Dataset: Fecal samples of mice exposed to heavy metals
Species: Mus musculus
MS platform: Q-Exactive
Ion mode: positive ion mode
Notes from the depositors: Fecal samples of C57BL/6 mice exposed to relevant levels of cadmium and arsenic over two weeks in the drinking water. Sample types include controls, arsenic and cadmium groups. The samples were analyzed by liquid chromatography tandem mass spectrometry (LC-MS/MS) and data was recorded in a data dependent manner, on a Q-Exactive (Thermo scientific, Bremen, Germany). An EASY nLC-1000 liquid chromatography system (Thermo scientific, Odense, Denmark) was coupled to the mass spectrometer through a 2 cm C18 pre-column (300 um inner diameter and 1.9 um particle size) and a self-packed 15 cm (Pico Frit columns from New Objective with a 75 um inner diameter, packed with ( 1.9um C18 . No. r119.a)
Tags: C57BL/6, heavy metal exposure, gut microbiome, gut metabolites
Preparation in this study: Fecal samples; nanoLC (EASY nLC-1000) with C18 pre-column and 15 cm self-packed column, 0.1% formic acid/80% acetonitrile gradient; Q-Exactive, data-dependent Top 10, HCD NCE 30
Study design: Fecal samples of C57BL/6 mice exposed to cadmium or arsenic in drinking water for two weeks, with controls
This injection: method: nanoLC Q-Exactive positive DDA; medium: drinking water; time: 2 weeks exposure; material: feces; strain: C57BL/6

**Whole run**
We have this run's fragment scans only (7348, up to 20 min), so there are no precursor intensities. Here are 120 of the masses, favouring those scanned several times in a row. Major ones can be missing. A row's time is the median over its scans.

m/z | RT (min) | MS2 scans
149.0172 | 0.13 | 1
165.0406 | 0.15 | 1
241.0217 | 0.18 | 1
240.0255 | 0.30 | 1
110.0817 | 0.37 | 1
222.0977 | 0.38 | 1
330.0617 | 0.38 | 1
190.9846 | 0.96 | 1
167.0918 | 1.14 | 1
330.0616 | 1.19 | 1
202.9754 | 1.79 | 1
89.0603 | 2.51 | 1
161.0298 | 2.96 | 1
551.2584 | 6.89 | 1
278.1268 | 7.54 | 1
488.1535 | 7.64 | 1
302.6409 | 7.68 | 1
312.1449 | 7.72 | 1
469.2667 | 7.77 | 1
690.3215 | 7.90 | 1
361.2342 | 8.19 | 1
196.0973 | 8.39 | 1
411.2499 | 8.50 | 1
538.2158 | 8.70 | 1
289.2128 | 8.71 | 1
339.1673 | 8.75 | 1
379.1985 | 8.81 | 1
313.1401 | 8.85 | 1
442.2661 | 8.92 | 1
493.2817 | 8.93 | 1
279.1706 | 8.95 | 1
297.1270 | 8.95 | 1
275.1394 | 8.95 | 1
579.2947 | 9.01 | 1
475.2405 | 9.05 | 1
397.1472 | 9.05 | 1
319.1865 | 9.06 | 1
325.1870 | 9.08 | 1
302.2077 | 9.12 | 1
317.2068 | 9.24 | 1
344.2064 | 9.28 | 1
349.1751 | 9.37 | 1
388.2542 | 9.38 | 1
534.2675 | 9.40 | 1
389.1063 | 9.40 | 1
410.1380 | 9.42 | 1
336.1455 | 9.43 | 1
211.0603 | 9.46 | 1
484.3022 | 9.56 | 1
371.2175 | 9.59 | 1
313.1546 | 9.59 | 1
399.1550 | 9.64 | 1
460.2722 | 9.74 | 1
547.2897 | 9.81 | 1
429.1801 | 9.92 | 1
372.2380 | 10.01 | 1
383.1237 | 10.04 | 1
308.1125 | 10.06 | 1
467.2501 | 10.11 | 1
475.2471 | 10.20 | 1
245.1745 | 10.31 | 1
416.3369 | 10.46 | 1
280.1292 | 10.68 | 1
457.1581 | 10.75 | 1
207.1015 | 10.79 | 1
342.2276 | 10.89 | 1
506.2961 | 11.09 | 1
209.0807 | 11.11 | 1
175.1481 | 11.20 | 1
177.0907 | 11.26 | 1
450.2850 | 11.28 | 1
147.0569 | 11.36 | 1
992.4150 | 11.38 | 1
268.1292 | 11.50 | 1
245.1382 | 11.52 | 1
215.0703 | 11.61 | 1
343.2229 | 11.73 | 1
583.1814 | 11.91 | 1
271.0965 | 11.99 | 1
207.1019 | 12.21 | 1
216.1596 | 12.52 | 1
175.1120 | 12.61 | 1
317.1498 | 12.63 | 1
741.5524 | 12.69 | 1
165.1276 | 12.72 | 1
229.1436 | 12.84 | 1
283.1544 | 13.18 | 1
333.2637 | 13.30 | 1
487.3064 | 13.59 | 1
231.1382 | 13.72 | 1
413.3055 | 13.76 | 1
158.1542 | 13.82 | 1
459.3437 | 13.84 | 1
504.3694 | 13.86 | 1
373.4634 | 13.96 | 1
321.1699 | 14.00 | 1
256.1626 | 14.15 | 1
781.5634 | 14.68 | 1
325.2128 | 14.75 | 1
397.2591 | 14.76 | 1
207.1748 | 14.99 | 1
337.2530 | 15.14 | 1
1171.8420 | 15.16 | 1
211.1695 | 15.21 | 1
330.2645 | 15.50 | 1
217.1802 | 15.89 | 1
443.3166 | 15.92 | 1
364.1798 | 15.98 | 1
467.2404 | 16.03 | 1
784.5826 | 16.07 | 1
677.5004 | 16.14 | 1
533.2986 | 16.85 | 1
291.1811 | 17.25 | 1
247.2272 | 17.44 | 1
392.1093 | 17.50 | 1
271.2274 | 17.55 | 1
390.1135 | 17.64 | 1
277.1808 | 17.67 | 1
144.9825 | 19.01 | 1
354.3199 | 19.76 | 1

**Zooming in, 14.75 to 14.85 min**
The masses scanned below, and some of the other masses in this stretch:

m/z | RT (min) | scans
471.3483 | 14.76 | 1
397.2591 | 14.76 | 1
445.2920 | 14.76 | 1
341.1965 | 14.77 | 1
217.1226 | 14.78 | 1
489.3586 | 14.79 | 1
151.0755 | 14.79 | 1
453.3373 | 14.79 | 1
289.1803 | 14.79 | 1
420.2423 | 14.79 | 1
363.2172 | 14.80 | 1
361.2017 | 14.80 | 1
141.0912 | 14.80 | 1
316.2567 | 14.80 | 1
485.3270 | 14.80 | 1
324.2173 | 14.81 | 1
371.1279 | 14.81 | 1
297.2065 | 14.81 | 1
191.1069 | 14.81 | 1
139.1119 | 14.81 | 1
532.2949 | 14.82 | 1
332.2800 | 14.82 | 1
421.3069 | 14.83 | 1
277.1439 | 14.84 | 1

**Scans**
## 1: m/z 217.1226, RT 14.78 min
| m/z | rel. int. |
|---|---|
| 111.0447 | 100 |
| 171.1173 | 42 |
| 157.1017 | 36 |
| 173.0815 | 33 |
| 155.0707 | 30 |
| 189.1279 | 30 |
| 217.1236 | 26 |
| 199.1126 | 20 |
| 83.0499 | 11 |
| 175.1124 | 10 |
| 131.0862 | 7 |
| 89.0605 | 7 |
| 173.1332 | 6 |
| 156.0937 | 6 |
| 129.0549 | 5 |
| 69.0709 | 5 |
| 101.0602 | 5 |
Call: Composition C14H17O2+; not identified further. Confidence 1.00.
Peaks: 69.0709 C5H9+ | 83.0499 C5H7O+ | 101.0602 C5H9O2+ | 111.0447 C6H7O2+ | 131.0862 C10H11+ (C4H6O2 lost) | 157.1017 C12H13+ (C2H4O2 lost) | 171.1173 C13H15+ (CH2O2 lost) | 173.1332 C13H17+ (CO2 lost) | 175.1124 C12H15O+ (C2H2O lost) | 189.1279 C13H17O+ (CO lost) | 199.1126 C14H15O+ (H2O lost) | 217.1236 C14H17O2+ precursor

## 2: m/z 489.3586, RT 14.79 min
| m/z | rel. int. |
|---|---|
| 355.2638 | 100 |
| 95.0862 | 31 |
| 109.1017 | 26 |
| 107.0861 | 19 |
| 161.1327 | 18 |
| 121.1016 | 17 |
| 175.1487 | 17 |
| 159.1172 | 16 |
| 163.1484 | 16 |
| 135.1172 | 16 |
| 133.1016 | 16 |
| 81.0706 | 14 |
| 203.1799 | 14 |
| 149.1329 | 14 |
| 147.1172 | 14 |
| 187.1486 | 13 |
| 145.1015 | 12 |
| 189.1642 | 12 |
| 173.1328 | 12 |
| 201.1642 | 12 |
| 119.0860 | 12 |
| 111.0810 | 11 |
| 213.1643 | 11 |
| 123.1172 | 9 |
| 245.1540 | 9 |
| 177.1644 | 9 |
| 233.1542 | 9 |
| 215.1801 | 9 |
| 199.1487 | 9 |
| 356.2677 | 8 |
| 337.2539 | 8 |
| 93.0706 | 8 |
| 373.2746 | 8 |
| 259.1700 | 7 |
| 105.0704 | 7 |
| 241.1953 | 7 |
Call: Composition C30H49O5+; not identified further. Confidence 1.00.
Peaks: 81.0706 C6H9+ | 93.0706 C7H9+ | 95.0862 C7H11+ | 105.0704 C8H9+ | 107.0861 C8H11+ | 109.1017 C8H13+ | 111.0810 C7H11O+ | 119.0860 C9H11+ | 121.1016 C9H13+ | 123.1172 C9H15+ | 133.1016 C10H13+ | 135.1172 C10H15+ | 145.1015 C11H13+ | 147.1172 C11H15+ | 149.1329 C11H17+ | 159.1172 C12H15+ | 161.1327 C12H17+ | 163.1484 C12H19+ | 173.1328 C13H17+ | 175.1487 C13H19+ | 177.1644 C13H21+ | 187.1486 C14H19+ | 189.1642 C14H21+ | 199.1487 C15H19+ | 201.1642 C15H21+ | 203.1799 C15H23+ | 213.1643 C16H21+ | 215.1801 C16H23+ | 233.1542 C15H21O2+ | 241.1953 C18H25+ | 245.1540 C16H21O2+ | 259.1700 C17H23O2+ | 355.2638 C24H35O2+ | 373.2746 C24H37O3+

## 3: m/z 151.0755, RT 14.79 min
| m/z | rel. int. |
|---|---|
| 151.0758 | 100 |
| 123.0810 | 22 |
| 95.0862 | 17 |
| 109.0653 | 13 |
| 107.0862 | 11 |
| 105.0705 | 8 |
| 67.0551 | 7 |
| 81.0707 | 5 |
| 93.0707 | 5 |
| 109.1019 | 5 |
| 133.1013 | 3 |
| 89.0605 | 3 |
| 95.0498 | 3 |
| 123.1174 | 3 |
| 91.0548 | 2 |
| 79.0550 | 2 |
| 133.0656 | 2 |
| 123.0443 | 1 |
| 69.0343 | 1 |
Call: Composition C9H11O2+; not identified further. Confidence 1.00.
Peaks: 67.0551 C5H7+ (C4H4O2 lost) | 69.0343 C4H5O+ (C5H6O lost) | 79.0550 C6H7+ (C3H4O2 lost) | 81.0707 C6H9+ (C3H2O2 lost) | 91.0548 C7H7+ (C2H4O2 lost) | 93.0707 C7H9+ (C2H2O2 lost) | 95.0498 C6H7O+ (C3H4O lost) | 95.0862 C7H11+ (C2O2 lost) | 105.0705 C8H9+ (CH2O2 lost) | 107.0862 C8H11+ (CO2 lost) | 109.0653 C7H9O+ (C2H2O lost) | 123.0443 C7H7O2+ (C2H4 lost) | 123.0810 C8H11O+ (CO lost) | 133.0656 C9H9O+ (H2O lost) | 151.0758 C9H11O2+ precursor

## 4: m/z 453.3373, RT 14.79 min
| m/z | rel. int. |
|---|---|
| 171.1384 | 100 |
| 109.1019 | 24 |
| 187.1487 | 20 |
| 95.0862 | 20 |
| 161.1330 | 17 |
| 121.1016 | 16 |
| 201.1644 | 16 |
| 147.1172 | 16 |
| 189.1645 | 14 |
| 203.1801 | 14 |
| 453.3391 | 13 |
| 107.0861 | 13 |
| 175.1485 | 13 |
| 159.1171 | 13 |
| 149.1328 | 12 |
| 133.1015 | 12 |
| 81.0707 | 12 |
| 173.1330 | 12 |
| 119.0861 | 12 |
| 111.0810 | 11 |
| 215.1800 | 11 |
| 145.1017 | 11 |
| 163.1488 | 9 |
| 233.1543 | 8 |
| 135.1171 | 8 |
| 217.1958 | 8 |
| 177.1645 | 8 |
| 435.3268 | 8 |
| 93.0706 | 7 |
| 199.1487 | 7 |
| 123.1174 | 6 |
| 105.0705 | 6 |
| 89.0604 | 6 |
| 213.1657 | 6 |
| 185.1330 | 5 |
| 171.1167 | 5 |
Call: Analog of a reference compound (CC(=CCCC(C)C1CCC2(C)C3=CCC4C(C)(C)C(=O)CCC4(C)C3CCC12C)C(=O)O); mass difference -2.0157, -H2. (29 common, 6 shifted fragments) Ion C30H45O3+, neutral C30H44O3. The scaffold is a hypothesis.
Peaks: 81.0707 C6H9+ | 93.0706 C7H9+ | 95.0862 C7H11+ | 105.0705 C8H9+ | 107.0861 C8H11+ | 109.1019 C8H13+ | 111.0810 C7H11O+ | 119.0861 C9H11+ | 121.1016 C9H13+ | 123.1174 C9H15+ | 133.1015 C10H13+ | 135.1171 C10H15+ | 145.1017 C11H13+ | 147.1172 C11H15+ | 149.1328 C11H17+ | 159.1171 C12H15+ | 161.1330 C12H17+ | 163.1488 C12H19+ | 171.1167 C13H15+ | 173.1330 C13H17+ | 175.1485 C13H19+ | 185.1330 C14H17+ | 187.1487 C14H19+ | 189.1645 C14H21+ | 199.1487 C15H19+ | 201.1644 C15H21+ | 203.1801 C15H23+ | 213.1657 C16H21+ | 215.1800 C16H23+ | 233.1543 C15H21O2+ | 435.3268 C30H43O2+ (H2O lost) | 453.3391 C30H45O3+ precursor

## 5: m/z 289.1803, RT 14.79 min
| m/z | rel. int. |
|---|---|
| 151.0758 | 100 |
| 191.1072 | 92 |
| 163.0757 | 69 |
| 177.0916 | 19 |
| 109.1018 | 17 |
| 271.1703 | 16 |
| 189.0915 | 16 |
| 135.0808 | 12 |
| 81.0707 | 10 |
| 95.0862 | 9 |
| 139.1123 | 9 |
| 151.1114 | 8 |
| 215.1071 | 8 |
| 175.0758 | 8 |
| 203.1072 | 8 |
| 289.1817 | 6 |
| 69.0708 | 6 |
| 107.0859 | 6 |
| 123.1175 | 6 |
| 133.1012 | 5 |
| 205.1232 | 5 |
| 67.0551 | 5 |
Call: Composition C18H25O3+; not identified further. Confidence 0.99.
Peaks: 67.0551 C5H7+ | 69.0708 C5H9+ | 81.0707 C6H9+ | 95.0862 C7H11+ | 107.0859 C8H11+ | 109.1018 C8H13+ | 123.1175 C9H15+ | 133.1012 C10H13+ | 135.0808 C9H11O+ | 139.1123 C9H15O+ | 151.0758 C9H11O2+ | 151.1114 C10H15O+ | 163.0757 C10H11O2+ | 175.0758 C11H11O2+ | 177.0916 C11H13O2+ | 189.0915 C12H13O2+ | 191.1072 C12H15O2+ (C6H10O lost) | 203.1072 C13H15O2+ (C5H10O lost) | 205.1232 C13H17O2+ (C5H8O lost) | 215.1071 C14H15O2+ (C4H10O lost) | 271.1703 C18H23O2+ (H2O lost) | 289.1817 C18H25O3+ precursor

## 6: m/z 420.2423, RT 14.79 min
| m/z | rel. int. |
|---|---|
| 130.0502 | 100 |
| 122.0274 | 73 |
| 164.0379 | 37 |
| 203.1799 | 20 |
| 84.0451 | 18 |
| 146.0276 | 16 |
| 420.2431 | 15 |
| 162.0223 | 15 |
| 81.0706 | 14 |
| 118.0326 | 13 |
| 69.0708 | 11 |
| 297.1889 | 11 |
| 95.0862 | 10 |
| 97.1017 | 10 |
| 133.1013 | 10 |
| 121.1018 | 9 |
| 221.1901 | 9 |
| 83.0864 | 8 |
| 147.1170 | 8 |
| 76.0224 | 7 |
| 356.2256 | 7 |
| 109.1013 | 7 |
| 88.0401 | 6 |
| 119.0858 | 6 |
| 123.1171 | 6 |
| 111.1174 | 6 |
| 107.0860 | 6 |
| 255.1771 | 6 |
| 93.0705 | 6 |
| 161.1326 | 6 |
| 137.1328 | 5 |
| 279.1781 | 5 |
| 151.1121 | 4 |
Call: Likely formula C20H37NO6S ([M+H]+, ion C20H38NO6S+). Confidence 0.96. Likely class: Carboxylic acids and derivatives.
Peaks: 69.0708 C5H9+ | 76.0224 C2H6NS+ | 81.0706 C6H9+ | 83.0864 C6H11+ | 84.0451 C4H6NO+ | 88.0401 C3H6NO2+ | 93.0705 C7H9+ | 95.0862 C7H11+ | 97.1017 C7H13+ | 107.0860 C8H11+ | 109.1013 C8H13+ | 111.1174 C8H15+ | 118.0326 C4H8NOS+ | 119.0858 C9H11+ | 121.1018 C9H13+ | 122.0274 C3H8NO2S+ | 123.1171 C9H15+ | 130.0502 C5H8NO3+ | 133.1013 C10H13+ | 137.1328 C10H17+ | 146.0276 C5H8NO2S+ | 147.1170 C11H15+ | 151.1121 C10H15O+ | 161.1326 C12H17+ | 162.0223 C5H8NO3S+ | 164.0379 C5H10NO3S+ | 203.1799 C15H23+ | 221.1901 C15H25O+ | 279.1781 C17H27OS+ | 297.1889 C17H29O2S+ | 356.2256 C19H34NO3S+ (CH2O2 + H2O lost) | 420.2431 C20H38NO6S+ precursor

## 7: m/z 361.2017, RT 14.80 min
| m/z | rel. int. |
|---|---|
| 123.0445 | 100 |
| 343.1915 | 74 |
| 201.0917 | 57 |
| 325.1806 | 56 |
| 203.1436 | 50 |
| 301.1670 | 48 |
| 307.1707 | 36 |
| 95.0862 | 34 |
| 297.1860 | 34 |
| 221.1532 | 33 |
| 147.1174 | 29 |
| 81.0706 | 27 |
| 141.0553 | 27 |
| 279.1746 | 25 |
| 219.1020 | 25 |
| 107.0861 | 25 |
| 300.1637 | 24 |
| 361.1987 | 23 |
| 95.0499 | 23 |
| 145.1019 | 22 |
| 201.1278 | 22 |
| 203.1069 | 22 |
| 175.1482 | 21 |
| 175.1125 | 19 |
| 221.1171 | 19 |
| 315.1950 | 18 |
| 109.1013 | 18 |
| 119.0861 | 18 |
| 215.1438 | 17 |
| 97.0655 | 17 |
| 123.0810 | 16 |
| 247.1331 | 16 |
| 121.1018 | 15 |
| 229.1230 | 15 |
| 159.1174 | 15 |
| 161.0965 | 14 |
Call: Composition C21H29O5+; not identified further. Confidence 1.00. Likely class: Prenol lipids.
Peaks: 81.0706 C6H9+ | 95.0499 C6H7O+ | 95.0862 C7H11+ | 97.0655 C6H9O+ | 107.0861 C8H11+ | 109.1013 C8H13+ | 119.0861 C9H11+ | 121.1018 C9H13+ | 123.0445 C7H7O2+ | 123.0810 C8H11O+ | 141.0553 C7H9O3+ | 145.1019 C11H13+ | 147.1174 C11H15+ | 159.1174 C12H15+ | 161.0965 C11H13O+ | 175.1125 C12H15O+ | 175.1482 C13H19+ | 201.0917 C13H13O2+ | 201.1278 C14H17O+ | 203.1069 C13H15O2+ | 203.1436 C14H19O+ | 215.1438 C15H19O+ | 219.1020 C13H15O3+ | 221.1171 C13H17O3+ | 229.1230 C15H17O2+ | 247.1331 C15H19O3+ | 279.1746 C20H23O+ | 297.1860 C20H25O2+ (CH2O2 + H2O lost) | 307.1707 C21H23O2+ (3 H2O lost) | 315.1950 C20H27O3+ (CH2O2 lost) | 325.1806 C21H25O3+ (2 H2O lost) | 343.1915 C21H27O4+ (H2O lost) | 361.1987 C21H29O5+ precursor

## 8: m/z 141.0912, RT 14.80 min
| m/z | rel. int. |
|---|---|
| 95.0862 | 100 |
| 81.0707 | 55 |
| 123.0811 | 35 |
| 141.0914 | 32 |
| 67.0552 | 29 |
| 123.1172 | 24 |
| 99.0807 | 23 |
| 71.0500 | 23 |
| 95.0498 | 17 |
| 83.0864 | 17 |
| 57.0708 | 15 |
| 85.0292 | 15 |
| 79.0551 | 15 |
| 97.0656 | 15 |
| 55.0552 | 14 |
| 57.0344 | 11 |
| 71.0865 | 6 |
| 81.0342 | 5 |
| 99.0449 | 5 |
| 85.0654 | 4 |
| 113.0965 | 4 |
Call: Likely formula C8H12O2 ([M+H]+, ion C8H13O2+). Confidence 0.81.
Peaks: 55.0552 C4H7+ (C4H6O2 lost) | 57.0344 C3H5O+ (C5H8O lost) | 57.0708 C4H9+ (C4H4O2 lost) | 67.0552 C5H7+ (C3H6O2 lost) | 71.0500 C4H7O+ (C4H6O lost) | 71.0865 C5H11+ (C3H2O2 lost) | 79.0551 C6H7+ (C2H6O2 lost) | 81.0342 C5H5O+ (C3H8O lost) | 81.0707 C6H9+ (C2H4O2 lost) | 83.0864 C6H11+ (C2H2O2 lost) | 85.0292 C4H5O2+ (C4H8 lost) | 85.0654 C5H9O+ (C3H4O lost) | 95.0498 C6H7O+ (C2H6O lost) | 95.0862 C7H11+ (CH2O2 lost) | 97.0656 C6H9O+ (C2H4O lost) | 99.0449 C5H7O2+ (C3H6 lost) | 99.0807 C6H11O+ (C2H2O lost) | 113.0965 C7H13O+ (CO lost) | 123.0811 C8H11O+ (H2O lost) | 141.0914 C8H13O2+ precursor

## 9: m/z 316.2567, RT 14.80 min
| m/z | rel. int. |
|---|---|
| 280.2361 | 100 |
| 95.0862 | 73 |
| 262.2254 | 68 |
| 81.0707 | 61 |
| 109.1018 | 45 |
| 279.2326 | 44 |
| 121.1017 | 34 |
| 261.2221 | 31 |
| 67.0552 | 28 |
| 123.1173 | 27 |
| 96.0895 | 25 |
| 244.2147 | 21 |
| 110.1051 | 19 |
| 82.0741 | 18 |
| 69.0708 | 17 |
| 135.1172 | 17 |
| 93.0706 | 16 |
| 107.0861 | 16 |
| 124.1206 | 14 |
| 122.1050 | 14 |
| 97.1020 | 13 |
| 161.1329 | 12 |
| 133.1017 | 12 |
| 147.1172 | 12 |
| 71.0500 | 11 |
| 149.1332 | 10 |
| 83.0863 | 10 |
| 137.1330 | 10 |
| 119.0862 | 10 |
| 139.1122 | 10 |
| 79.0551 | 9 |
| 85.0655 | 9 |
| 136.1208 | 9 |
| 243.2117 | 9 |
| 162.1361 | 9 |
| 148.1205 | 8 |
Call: Best ion formula, uncertain: C18H35O4+. What was isolated is the M+1 isotope of that ion. Confidence 0.68.

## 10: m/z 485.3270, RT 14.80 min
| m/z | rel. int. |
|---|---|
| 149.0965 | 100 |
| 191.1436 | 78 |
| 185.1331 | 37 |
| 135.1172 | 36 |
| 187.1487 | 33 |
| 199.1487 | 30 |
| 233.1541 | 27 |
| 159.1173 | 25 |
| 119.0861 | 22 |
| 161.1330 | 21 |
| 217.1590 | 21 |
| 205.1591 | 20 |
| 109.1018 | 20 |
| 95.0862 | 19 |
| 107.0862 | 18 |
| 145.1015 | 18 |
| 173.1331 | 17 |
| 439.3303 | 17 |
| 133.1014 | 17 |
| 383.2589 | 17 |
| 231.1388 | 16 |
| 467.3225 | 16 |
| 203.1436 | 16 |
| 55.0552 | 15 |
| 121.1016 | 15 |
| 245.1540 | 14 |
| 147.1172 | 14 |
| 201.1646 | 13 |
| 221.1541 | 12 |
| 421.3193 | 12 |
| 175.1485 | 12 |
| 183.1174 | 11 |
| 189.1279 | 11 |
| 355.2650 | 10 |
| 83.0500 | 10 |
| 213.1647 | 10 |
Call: Likely formula C30H44O5 ([M+H]+, ion C30H45O5+). Confidence 0.92. Likely class: Prenol lipids.
Peaks: 55.0552 C4H7+ | 83.0500 C5H7O+ | 95.0862 C7H11+ | 107.0862 C8H11+ | 109.1018 C8H13+ | 119.0861 C9H11+ | 121.1016 C9H13+ | 133.1014 C10H13+ | 135.1172 C10H15+ | 145.1015 C11H13+ | 147.1172 C11H15+ | 149.0965 C10H13O+ | 159.1173 C12H15+ | 161.1330 C12H17+ | 173.1331 C13H17+ | 175.1485 C13H19+ | 183.1174 C14H15+ | 185.1331 C14H17+ | 187.1487 C14H19+ | 189.1279 C13H17O+ | 191.1436 C13H19O+ | 199.1487 C15H19+ | 201.1646 C15H21+ | 203.1436 C14H19O+ | 205.1591 C14H21O+ | 213.1647 C16H21+ | 217.1590 C15H21O+ | 221.1541 C14H21O2+ | 231.1388 C15H19O2+ | 233.1541 C15H21O2+ | 245.1540 C16H21O2+ | 355.2650 C24H35O2+ | 383.2589 C25H35O3+

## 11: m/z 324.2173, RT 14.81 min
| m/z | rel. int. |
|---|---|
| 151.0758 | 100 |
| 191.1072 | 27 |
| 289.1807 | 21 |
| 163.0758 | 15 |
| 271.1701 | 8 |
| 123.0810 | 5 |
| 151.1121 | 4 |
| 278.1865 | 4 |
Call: Likely formula C18H26O4 ([M+NH4]+, ion C18H30NO4+). Confidence 0.99.
Ranked candidates for C18H26O4 [M+NH4]+: 5'-Carboxy-gamma-chromanol, Cc1c(O)cc2c(c1C)OC(C)(CCCC(C)C(=O)O)CC2: 49% | none of these: 51%
Peaks: 123.0810 C8H11O+ | 151.0758 C9H11O2+ | 151.1121 C10H15O+ | 163.0758 C10H11O2+ | 191.1072 C12H15O2+ | 271.1701 C18H23O2+ (2 H2O + NH3 lost) | 289.1807 C18H25O3+ (H2O + NH3 lost)

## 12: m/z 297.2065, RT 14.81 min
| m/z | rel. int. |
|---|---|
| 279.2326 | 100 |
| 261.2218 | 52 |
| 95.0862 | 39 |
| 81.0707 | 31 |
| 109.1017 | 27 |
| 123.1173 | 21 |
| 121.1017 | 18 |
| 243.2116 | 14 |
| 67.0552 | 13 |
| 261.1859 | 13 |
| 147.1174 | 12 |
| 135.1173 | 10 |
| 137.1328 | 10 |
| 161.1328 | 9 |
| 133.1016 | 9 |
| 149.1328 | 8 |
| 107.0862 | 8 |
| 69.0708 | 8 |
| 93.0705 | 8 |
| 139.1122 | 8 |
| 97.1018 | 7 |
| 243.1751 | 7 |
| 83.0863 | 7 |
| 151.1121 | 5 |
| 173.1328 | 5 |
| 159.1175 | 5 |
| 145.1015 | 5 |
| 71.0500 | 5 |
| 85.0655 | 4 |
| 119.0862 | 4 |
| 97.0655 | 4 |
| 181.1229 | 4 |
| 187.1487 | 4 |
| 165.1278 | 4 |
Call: Composition C17H29O4+; not identified further. Confidence 0.96.
Peaks: 67.0552 C5H7+ | 69.0708 C5H9+ | 71.0500 C4H7O+ | 81.0707 C6H9+ | 83.0863 C6H11+ | 85.0655 C5H9O+ | 93.0705 C7H9+ | 95.0862 C7H11+ | 97.0655 C6H9O+ | 97.1018 C7H13+ | 107.0862 C8H11+ | 109.1017 C8H13+ | 119.0862 C9H11+ | 121.1017 C9H13+ | 123.1173 C9H15+ | 133.1016 C10H13+ | 135.1173 C10H15+ | 137.1328 C10H17+ | 139.1122 C9H15O+ | 145.1015 C11H13+ | 147.1174 C11H15+ | 149.1328 C11H17+ | 151.1121 C10H15O+ | 159.1175 C12H15+ | 161.1328 C12H17+ | 165.1278 C11H17O+ | 181.1229 C11H17O2+ | 187.1487 C14H19+ | 243.1751 C17H23O+ (3 H2O lost) | 261.1859 C17H25O2+ (2 H2O lost)

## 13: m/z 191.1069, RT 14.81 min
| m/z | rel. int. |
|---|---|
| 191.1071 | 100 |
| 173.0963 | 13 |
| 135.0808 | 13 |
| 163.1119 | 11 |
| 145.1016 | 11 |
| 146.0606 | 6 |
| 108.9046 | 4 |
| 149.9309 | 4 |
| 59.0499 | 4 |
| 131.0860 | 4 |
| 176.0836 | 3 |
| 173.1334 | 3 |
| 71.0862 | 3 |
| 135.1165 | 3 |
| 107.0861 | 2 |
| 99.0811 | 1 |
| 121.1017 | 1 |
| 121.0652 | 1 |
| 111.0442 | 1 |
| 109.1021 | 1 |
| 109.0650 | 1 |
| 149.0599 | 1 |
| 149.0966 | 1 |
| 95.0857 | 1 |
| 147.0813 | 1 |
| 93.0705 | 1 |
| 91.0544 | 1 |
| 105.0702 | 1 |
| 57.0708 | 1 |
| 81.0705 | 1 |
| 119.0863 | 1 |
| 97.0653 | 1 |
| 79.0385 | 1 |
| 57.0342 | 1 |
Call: Composition C12H15O2+; not identified further. Confidence 0.99.
Peaks: 57.0342 C3H5O+ | 57.0708 C4H9+ | 59.0499 C3H7O+ | 71.0862 C5H11+ | 81.0705 C6H9+ | 91.0544 C7H7+ | 93.0705 C7H9+ (C5H6O2 lost) | 95.0857 C7H11+ (C5H4O2 lost) | 97.0653 C6H9O+ (C6H6O lost) | 99.0811 C6H11O+ (C6H4O lost) | 105.0702 C8H9+ (C4H6O2 lost) | 107.0861 C8H11+ (C4H4O2 lost) | 109.0650 C7H9O+ (C5H6O lost) | 109.1021 C8H13+ (C4H2O2 lost) | 111.0442 C6H7O2+ (C6H8 lost) | 119.0863 C9H11+ (C3H4O2 lost) | 121.0652 C8H9O+ (C4H6O lost) | 121.1017 C9H13+ (C3H2O2 lost) | 131.0860 C10H11+ (C2H4O2 lost) | 135.0808 C9H11O+ (C3H4O lost) | 135.1165 C10H15+ (C2O2 lost) | 145.1016 C11H13+ (CH2O2 lost) | 147.0813 C10H11O+ (C2H4O lost) | 149.0599 C9H9O2+ (C3H6 lost) | 149.0966 C10H13O+ (C2H2O lost) | 163.1119 C11H15O+ (CO lost) | 173.0963 C12H13O+ (H2O lost) | 176.0836 C11H12O2+• | 191.1071 C12H15O2+ precursor

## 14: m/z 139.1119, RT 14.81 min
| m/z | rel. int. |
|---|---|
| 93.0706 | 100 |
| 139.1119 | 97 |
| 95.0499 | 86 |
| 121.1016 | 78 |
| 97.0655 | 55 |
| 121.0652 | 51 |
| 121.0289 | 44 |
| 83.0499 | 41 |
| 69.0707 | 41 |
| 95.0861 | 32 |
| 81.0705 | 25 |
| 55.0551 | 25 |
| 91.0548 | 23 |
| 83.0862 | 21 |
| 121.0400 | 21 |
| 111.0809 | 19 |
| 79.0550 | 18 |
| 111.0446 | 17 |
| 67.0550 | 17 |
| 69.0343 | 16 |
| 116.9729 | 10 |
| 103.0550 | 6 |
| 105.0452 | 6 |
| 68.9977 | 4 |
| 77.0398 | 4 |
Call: Composition C9H15O+; not identified further. Confidence 1.00.
Peaks: 55.0551 C4H7+ (C5H8O lost) | 67.0550 C5H7+ (C4H8O lost) | 69.0343 C4H5O+ (C5H10 lost) | 69.0707 C5H9+ (C4H6O lost) | 77.0398 C6H5+ | 79.0550 C6H7+ (C3H8O lost) | 81.0705 C6H9+ (C3H6O lost) | 83.0499 C5H7O+ (C4H8 lost) | 83.0862 C6H11+ (C3H4O lost) | 91.0548 C7H7+ | 93.0706 C7H9+ (C2H6O lost) | 95.0499 C6H7O+ (C3H8 lost) | 95.0861 C7H11+ (C2H4O lost) | 97.0655 C6H9O+ (C3H6 lost) | 111.0809 C7H11O+ (C2H4 lost) | 121.1016 C9H13+ (H2O lost) | 139.1119 C9H15O+ precursor

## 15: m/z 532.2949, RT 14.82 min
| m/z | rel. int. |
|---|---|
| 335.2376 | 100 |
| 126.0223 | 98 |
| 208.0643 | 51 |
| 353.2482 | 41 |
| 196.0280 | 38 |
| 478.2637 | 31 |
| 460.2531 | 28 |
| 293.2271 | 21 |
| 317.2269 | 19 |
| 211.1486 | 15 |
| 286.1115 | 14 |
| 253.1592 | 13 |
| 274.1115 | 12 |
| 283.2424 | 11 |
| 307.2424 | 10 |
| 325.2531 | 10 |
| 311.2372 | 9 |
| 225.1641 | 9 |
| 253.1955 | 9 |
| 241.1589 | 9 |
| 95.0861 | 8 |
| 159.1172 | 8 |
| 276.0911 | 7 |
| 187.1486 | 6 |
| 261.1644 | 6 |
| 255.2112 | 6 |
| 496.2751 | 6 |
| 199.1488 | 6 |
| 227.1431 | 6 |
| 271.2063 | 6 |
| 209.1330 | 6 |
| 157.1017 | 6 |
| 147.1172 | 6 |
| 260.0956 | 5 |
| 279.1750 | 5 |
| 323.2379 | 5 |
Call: Likely formula C26H45NO8S ([M+H]+, ion C26H46NO8S+). Confidence 0.95. Likely class: Steroids and steroid derivatives.
Ranked candidates for C26H45NO8S [M+H]+: CC(CCC(=O)NCCS(=O)(=O)O)C1CCC2(O)C3C(O)CC4CC(O)CC(O)C4(C)C3CCC12C: 4% | CC(CCC(=O)NCCS(=O)(=O)O)C1CCC2C3C(O)C(O)C4CC(O)CCC4(C)C3CC(O)C12C (in silico): 3% | CC(CCC(=O)NCCS(=O)(=O)O)C1C(O)CC2C3C(O)C(O)C4CC(O)CCC4(C)C3CCC21C (in silico): 3% | none of these: 90%
Peaks: 95.0861 C7H11+ | 126.0223 C2H8NO3S+ | 147.1172 C11H15+ | 157.1017 C12H13+ | 159.1172 C12H15+ | 187.1486 C14H19+ | 196.0280 C5H10NO5S+ | 199.1488 C15H19+ | 208.0643 C7H14NO4S+ | 209.1330 C16H17+ | 211.1486 C16H19+ | 225.1641 C17H21+ | 227.1431 C16H19O+ | 241.1589 C17H21O+ | 253.1592 C18H21O+ | 253.1955 C19H25+ | 255.2112 C19H27+ | 260.0956 C11H18NO4S+ | 261.1644 C20H21+ | 271.2063 C19H27O+ | 274.1115 C12H20NO4S+ | 276.0911 C11H18NO5S+ | 279.1750 C20H23O+ | 283.2424 C21H31+ | 286.1115 C13H20NO4S+ | 307.2424 C23H31+ | 317.2269 C24H29+ | 323.2379 C23H31O+ | 325.2531 C23H33O+ | 335.2376 C24H31O+ | 353.2482 C24H33O2+ | 460.2531 C26H38NO4S+ | 478.2637 C26H40NO5S+ (3 H2O lost) | 496.2751 C26H42NO6S+ (2 H2O lost)

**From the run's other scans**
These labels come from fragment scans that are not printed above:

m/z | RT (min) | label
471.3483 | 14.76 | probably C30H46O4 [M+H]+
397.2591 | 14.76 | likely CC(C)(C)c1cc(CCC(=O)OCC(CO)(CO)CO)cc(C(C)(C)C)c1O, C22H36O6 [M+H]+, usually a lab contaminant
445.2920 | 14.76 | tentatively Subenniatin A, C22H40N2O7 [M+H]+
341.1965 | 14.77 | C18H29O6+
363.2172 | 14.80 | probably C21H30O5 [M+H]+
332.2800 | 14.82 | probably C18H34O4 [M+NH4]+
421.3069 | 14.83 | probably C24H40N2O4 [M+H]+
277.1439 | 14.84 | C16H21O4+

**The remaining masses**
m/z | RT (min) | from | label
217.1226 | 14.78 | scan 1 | C14H17O2+
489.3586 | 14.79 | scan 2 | C30H49O5+
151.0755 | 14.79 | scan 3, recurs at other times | C9H11O2+ (perhaps background, or a peak's tail)
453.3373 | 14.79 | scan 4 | C30H45O3+
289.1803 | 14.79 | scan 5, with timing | probably [M+H-H2O]+ of the molecule that gives 324.2173 (C18H26O4)
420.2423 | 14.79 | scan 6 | probably C20H37NO6S [M+H]+
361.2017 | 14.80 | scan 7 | C21H29O5+
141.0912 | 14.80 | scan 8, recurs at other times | probably C8H12O2 [M+H]+ (perhaps background, or a peak's tail)
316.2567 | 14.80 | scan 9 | perhaps an isotope peak of C18H35O4+
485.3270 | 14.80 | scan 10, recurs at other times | probably C30H44O5 [M+H]+ (perhaps background, or a peak's tail)
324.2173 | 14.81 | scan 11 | probably C18H26O4 [M+NH4]+
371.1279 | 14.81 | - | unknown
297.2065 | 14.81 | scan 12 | C17H29O4+
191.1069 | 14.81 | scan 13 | C12H15O2+
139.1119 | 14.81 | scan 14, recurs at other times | C9H15O+ (perhaps background, or a peak's tail)
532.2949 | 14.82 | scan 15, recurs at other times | probably C26H45NO8S [M+H]+ (perhaps background, or a peak's tail)

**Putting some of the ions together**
- At 14.81 min, 2 masses probably come from one molecule, C18H26O4: 324.2173 [M+NH4]+ and 289.1803 [M+H-H2O]+.